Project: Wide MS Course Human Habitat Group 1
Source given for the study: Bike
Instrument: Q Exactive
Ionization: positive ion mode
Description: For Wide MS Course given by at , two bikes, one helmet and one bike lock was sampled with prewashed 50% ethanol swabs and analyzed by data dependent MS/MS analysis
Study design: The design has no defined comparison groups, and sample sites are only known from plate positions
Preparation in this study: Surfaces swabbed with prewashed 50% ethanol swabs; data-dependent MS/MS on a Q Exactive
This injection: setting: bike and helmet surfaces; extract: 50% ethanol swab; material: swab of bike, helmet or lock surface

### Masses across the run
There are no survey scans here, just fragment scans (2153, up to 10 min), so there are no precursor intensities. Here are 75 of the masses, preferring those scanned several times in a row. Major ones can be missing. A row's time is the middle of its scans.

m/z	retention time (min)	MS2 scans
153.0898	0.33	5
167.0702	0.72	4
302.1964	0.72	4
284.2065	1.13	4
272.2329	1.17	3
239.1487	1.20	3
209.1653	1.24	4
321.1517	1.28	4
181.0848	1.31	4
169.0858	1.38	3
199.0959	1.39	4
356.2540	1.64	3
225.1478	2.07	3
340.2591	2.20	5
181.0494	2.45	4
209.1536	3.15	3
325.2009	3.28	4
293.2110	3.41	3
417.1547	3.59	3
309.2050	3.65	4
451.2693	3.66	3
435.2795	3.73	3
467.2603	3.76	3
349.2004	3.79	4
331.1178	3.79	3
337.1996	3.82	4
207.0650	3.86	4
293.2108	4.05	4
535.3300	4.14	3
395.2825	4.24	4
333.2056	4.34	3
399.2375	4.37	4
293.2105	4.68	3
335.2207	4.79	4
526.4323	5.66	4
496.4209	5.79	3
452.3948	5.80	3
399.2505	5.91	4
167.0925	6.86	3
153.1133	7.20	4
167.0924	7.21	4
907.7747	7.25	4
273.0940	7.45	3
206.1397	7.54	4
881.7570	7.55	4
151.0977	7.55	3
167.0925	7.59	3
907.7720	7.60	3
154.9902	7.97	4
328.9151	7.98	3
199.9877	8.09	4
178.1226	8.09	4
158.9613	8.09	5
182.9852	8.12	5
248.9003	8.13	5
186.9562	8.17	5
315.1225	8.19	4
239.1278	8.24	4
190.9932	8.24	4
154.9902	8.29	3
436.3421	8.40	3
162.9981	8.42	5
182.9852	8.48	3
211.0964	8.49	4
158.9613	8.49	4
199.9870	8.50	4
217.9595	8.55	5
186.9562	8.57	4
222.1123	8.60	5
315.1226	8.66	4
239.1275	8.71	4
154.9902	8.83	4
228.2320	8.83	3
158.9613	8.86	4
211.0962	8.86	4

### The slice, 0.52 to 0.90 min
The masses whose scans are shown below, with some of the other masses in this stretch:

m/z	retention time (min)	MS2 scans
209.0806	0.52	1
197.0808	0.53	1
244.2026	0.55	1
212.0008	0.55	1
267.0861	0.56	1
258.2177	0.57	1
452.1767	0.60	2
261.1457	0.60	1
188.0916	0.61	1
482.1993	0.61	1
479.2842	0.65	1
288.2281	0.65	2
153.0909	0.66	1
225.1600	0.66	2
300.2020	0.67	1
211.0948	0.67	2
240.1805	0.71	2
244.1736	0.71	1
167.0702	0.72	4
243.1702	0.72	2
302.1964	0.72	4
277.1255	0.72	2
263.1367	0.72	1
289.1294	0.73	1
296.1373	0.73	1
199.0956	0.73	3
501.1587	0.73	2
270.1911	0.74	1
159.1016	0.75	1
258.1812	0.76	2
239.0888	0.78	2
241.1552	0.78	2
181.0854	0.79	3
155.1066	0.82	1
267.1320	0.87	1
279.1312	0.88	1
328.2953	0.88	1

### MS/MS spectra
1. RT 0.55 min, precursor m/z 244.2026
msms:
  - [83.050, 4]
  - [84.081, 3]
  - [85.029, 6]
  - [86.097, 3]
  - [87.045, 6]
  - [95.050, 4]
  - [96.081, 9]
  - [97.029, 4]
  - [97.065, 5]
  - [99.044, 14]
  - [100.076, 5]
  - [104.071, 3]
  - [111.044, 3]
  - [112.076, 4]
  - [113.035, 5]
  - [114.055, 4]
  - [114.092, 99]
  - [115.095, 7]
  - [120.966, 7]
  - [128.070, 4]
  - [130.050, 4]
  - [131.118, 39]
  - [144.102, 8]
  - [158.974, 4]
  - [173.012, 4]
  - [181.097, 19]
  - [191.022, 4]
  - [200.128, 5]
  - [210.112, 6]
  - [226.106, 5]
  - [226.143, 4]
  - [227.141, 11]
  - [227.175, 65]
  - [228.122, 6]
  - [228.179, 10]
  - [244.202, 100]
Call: Tentative formulas, best first: C12H26N3O2+ 0.70. Top candidate: [M+H]+ of C12H25N3O2. Under C12H26N3O2+: fragment formulas: 227.175 C12H23N2O2+, 144.102 C7H14NO2+, 131.118 C6H15N2O+, 114.092 C6H12NO+, 113.035 C4H5N2O2+, 112.076 C6H10NO+, 100.076 C5H10NO+, 99.044 C5H7O2+, 97.065 C6H9O+, 97.029 C5H5O2+, 96.081 C6H10N+, 87.045 C4H7O2+, 85.029 C4H5O2+. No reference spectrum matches. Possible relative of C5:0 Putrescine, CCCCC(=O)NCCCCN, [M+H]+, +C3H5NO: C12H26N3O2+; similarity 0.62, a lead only.

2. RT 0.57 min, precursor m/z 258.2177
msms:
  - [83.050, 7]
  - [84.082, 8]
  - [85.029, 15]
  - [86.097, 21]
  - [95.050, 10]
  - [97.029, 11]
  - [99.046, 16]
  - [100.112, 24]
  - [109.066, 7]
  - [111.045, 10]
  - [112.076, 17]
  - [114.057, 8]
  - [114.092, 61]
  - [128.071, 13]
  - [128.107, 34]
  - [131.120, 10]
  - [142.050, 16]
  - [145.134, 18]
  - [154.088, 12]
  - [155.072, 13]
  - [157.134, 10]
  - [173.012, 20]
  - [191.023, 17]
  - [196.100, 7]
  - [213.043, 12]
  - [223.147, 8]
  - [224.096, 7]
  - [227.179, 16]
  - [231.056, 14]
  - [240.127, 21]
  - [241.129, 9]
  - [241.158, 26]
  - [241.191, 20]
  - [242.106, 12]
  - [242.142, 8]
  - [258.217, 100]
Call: Precursor loses NH3 to 241.191. By mass alone: 157.134 C8H17N2O+, 145.134 C7H17N2O+, 128.107 C7H14NO+, 128.071 C6H10NO2+, 114.092 C6H12NO+, 112.076 C6H10NO+, 100.112 C6H14N+, 86.097 C5H12N+, 85.029 C4H5O2+. Commonly read as 86.097 (leucine or isoleucine immonium), though other structures fit. Formula: undetermined. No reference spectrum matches.

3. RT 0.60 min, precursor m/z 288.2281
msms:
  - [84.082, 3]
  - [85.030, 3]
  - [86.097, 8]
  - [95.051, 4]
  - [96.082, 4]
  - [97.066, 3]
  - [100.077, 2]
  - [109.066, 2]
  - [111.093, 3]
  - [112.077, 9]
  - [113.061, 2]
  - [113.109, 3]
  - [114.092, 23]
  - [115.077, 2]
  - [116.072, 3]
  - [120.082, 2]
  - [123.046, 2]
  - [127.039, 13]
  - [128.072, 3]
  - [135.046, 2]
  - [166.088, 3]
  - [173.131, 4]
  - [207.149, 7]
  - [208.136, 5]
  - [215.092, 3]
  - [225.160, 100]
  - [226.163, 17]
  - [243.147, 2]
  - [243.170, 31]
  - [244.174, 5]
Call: Precursor loses C2H7N to 243.170. By mass alone: 114.092 C6H12NO+, 86.097 C5H12N+. Tentative formulas, best first: C14H30N3O3+ 0.34. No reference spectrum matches.

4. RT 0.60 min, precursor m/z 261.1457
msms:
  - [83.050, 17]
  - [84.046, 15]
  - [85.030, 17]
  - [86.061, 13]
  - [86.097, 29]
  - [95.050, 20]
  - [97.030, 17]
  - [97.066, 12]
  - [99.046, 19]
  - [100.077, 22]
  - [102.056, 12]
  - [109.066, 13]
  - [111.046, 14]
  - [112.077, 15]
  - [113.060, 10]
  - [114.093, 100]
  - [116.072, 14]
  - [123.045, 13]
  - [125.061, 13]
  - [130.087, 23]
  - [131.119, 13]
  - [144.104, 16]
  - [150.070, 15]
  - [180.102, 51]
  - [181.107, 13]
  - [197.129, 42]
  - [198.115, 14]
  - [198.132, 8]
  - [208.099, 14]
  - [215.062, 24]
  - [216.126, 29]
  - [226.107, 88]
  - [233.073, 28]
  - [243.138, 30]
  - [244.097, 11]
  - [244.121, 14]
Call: Precursor loses NH3 to 244.121. By mass alone: 130.087 C6H12NO2+, 113.060 C6H9O2+, 86.097 C5H12N+. Commonly read as 86.097 (leucine or isoleucine immonium), though other structures fit. Formula: undetermined. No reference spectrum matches.

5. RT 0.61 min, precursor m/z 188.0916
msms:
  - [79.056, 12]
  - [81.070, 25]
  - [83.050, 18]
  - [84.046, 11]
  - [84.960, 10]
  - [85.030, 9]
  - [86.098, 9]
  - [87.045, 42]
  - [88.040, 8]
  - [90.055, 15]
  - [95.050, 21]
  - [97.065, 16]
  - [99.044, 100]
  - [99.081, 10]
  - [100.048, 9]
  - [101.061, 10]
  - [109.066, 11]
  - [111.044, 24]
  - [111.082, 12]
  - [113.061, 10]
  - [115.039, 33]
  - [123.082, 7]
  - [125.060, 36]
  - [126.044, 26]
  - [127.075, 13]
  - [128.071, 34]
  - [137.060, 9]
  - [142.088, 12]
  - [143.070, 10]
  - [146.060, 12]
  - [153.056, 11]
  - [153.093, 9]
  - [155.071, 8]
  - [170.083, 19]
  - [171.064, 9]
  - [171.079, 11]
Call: [M+H]+ of C8H13NO4; best candidate, uncertain: 2-(4-oxopentanoylamino)propanoic acid, CC(=O)CCC(=O)NC(C)C(=O)O. (p = 0.56).
Peak assignments: 81.070 C6H9+ | 83.050 C5H7O+ | 87.045 C4H7O2+ | 88.040 C3H6NO2+ | 90.055 C3H8NO2+ | 95.050 C6H7O+ | 97.065 C6H9O+ | 99.044 C5H7O2+ | 99.081 C6H11O+ | 111.044 C6H7O2+ | 115.039 C5H7O3+ | 125.060 C7H9O2+ | 127.075 C7H11O2+ | 128.071 C6H10NO2+ | 143.070 C7H11O3+ | 171.064 C8H11O4+
Ranked candidates for C8H13NO4 [M+H]+: 56% 2-(4-oxopentanoylamino)propanoic acid, CC(=O)CCC(=O)NC(C)C(=O)O | 44% something else

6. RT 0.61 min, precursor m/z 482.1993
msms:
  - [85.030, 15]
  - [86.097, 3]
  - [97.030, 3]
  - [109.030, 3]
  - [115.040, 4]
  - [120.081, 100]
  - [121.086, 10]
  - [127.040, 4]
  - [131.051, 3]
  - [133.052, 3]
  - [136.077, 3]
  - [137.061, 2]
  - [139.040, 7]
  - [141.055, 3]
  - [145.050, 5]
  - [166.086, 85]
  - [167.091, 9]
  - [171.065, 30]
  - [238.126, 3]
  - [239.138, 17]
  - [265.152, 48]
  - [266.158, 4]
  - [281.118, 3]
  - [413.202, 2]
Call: By mass alone: 139.040 C7H7O3+, 120.081 C8H10N+. Commonly read as 120.081 (phenylalanine immonium), though other structures fit. Formula: undetermined. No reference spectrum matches.

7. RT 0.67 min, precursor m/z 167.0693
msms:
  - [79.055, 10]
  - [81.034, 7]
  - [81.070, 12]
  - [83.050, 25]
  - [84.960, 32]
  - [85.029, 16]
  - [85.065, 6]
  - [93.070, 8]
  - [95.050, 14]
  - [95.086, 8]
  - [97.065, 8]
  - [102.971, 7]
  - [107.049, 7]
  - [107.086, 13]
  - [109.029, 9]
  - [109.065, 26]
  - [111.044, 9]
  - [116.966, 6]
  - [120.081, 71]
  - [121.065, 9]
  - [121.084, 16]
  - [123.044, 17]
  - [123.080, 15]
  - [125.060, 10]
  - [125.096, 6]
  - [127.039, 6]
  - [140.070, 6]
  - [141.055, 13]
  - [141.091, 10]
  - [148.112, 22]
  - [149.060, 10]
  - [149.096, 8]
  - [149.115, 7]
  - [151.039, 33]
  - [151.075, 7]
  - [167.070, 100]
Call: Precursor loses H2O to 149.060, C2H2O to 125.060, CH2O2 to 121.065, C2H4O2 to 107.049. By mass alone: 141.055 C7H9O3+, 127.039 C6H7O3+, 125.060 C7H9O2+, 123.044 C7H7O2+, 121.065 C8H9O+, 111.044 C6H7O2+, 109.065 C7H9O+, 109.029 C6H5O2+, 107.086 C8H11+, 107.049 C7H7O+, 97.065 C6H9O+, 95.086 C7H11+, 95.050 C6H7O+, 93.070 C7H9+, 85.065 C5H9O+, 85.029 C4H5O2+, 83.050 C5H7O+, 81.070 C6H9+, 81.034 C5H5O+, 79.055 C6H7+. Formula: undetermined. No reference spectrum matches.

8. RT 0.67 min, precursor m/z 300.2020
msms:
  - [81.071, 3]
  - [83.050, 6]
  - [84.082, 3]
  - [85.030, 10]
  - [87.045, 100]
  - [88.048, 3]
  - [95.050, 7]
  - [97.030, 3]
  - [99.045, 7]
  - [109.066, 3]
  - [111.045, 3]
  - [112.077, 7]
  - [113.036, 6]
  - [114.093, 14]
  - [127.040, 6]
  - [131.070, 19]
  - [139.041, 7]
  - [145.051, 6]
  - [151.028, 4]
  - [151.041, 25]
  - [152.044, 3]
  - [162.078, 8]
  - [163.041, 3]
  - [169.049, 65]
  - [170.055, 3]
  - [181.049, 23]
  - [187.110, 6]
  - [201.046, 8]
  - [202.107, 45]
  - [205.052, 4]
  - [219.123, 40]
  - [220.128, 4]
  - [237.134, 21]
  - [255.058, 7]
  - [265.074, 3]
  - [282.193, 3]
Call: Ion formula probably C12H30NO7+. This scan alone may not settle the call. (p = 0.87).
Peak assignments: 87.045 C4H7O2+ | 131.070 C6H11O3+ | 202.107 C9H16NO4+ | 219.123 C10H19O5+ | 237.134 C10H21O6+

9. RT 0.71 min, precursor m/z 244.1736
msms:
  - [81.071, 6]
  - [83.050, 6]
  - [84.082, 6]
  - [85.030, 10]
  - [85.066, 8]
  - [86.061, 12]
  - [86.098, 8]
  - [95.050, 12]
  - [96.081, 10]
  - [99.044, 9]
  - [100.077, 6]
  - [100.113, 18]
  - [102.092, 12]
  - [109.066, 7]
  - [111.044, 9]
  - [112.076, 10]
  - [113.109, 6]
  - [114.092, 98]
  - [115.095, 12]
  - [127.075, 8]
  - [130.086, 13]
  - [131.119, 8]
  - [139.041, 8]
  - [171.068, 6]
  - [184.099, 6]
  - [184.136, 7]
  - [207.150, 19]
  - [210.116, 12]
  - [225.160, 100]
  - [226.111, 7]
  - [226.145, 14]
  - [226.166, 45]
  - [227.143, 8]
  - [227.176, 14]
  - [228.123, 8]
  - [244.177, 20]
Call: By mass alone: 114.092 C6H12NO+, 112.076 C6H10NO+, 102.092 C5H12NO+, 100.113 C6H14N+, 96.081 C6H10N+, 86.061 C4H8NO+, 85.066 C5H9O+. Formula: undetermined. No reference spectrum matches.

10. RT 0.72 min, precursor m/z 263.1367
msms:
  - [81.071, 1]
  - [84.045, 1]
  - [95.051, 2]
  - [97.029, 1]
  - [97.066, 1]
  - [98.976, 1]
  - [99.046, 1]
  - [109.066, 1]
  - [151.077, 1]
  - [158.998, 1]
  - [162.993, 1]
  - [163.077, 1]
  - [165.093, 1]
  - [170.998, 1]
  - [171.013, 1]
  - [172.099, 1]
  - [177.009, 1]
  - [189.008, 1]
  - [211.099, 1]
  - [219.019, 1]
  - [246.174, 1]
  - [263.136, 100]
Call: Ion formula probably C12H20N2NaO3+. Another ion of the same compound would help confirm this.

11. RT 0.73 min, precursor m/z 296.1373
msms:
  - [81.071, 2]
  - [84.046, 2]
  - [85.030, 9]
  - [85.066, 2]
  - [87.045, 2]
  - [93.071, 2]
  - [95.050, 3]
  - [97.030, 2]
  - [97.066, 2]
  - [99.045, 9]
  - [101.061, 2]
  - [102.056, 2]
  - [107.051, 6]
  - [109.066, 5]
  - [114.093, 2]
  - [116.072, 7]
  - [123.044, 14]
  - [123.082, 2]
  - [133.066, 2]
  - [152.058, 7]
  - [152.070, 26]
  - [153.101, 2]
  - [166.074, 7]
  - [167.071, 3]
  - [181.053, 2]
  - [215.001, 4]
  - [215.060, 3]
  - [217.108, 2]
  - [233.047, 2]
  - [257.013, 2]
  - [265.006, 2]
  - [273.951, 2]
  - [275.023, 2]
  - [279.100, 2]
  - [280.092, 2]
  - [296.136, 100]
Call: Ion formula probably C12H23KN3O3+. Another ion of the same compound would help confirm this. (p = 0.77).
Peak assignments: 85.066 C5H9O+ | 87.045 C4H7O2+ | 102.056 C4H8NO2+ | 123.044 C7H7O2+ | 152.058 C5H11KN3+ | 152.070 C8H10NO2+ | 153.101 C8H13N2O+ | 166.074 C6H13KN3+ | 167.071 C9H11O3+ | 296.136 C12H23KN3O3+ (precursor)

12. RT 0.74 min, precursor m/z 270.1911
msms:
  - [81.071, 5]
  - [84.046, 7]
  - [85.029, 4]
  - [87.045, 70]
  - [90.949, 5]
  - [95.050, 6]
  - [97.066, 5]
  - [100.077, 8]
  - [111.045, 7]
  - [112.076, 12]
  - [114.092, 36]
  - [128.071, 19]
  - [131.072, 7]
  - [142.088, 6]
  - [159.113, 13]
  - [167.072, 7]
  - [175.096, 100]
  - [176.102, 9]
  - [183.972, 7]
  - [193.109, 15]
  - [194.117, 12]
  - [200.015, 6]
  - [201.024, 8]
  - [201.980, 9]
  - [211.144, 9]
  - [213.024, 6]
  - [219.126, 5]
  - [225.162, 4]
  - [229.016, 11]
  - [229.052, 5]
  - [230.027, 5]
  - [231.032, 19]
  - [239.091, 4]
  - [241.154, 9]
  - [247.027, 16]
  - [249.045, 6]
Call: Formula: undetermined. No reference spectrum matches.

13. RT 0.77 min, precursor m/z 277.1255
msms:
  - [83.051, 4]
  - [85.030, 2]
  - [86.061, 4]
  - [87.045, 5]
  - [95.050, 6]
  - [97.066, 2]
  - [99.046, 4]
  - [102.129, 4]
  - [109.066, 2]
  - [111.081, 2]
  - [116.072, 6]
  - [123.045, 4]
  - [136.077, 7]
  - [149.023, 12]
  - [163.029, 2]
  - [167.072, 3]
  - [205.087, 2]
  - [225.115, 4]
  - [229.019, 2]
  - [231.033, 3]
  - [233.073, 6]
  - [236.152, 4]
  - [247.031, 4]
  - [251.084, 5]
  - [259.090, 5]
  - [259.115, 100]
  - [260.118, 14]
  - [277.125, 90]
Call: Precursor loses H2O to 259.115. Tentative formulas, best first: C16H21O2S+ 0.08. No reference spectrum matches.

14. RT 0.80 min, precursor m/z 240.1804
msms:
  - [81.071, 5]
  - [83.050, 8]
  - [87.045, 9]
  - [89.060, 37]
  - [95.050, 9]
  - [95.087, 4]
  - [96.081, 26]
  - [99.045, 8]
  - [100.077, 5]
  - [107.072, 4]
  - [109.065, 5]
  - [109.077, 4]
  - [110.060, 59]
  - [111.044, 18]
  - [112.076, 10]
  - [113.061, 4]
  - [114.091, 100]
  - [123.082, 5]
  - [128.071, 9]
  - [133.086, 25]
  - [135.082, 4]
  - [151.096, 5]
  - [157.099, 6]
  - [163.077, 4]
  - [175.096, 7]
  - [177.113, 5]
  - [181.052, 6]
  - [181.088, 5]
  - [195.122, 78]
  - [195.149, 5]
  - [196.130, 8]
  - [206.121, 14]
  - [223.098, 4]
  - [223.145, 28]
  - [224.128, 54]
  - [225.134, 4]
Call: The ion is C10H26NO5+. (p = 0.94). Likely class: Organooxygen compounds. This scan alone may not settle the call.
Peak assignments: 83.050 C5H7O+ | 87.045 C4H7O2+ | 89.060 C4H9O2+ | 109.065 C7H9O+ | 111.044 C6H7O2+ | 151.096 C6H15O4+ | 177.113 C8H17O4+ | 195.122 C8H19O5+

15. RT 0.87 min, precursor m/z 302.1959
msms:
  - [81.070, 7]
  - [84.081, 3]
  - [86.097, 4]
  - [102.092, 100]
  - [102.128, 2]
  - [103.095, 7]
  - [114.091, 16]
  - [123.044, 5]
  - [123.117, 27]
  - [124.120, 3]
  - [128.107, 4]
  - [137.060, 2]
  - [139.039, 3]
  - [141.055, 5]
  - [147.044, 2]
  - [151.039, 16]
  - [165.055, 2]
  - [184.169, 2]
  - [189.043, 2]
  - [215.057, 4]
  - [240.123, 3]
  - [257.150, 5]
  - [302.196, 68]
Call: [M+H]+ of C15H27NO5, probably CC1(C)CC(OC(=O)CCC(=O)O)CC(C)(C)N1CCO. (p = 0.70).
Peak assignments: 81.070 C6H9+ | 102.092 C5H12NO+ | 114.091 C6H12NO+ | 123.044 C7H7O2+ | 123.117 C9H15+ | 141.055 C7H9O3+ | 151.039 C8H7O3+ | 302.196 C15H28NO5+ (precursor)
Ranked candidates for C15H27NO5 [M+H]+: 70% CC1(C)CC(OC(=O)CCC(=O)O)CC(C)(C)N1CCO | 30% something else

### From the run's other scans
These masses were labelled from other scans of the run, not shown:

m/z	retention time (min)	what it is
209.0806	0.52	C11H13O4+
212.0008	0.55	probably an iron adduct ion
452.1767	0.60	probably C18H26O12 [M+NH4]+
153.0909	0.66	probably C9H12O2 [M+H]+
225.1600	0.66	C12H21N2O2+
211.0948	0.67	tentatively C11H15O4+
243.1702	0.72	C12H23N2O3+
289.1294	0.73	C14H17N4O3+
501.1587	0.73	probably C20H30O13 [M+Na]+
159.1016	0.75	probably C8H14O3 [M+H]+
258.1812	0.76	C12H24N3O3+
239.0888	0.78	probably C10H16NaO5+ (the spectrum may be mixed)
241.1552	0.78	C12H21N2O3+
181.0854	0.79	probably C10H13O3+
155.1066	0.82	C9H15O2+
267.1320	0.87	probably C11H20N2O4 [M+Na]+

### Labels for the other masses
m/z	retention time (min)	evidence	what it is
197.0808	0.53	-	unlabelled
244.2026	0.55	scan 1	unlabelled
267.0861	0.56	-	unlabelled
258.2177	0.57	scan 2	unlabelled
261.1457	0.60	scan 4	unlabelled
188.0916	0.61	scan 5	tentatively 2-(4-oxopentanoylamino)propanoic acid, C8H13NO4 [M+H]+
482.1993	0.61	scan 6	unlabelled
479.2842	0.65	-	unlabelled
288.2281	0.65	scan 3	unlabelled
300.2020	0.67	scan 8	tentatively C12H30NO7+
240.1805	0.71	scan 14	probably C10H26NO5+
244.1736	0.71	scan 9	unlabelled
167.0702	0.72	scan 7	unlabelled
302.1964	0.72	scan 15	likely CC1(C)CC(OC(=O)CCC(=O)O)CC(C)(C)N1CCO, C15H27NO5 [M+H]+, usually a lab contaminant
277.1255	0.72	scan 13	unlabelled
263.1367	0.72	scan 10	tentatively C12H20N2NaO3+
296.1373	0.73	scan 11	tentatively C12H23KN3O3+
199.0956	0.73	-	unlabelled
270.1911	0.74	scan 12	unlabelled
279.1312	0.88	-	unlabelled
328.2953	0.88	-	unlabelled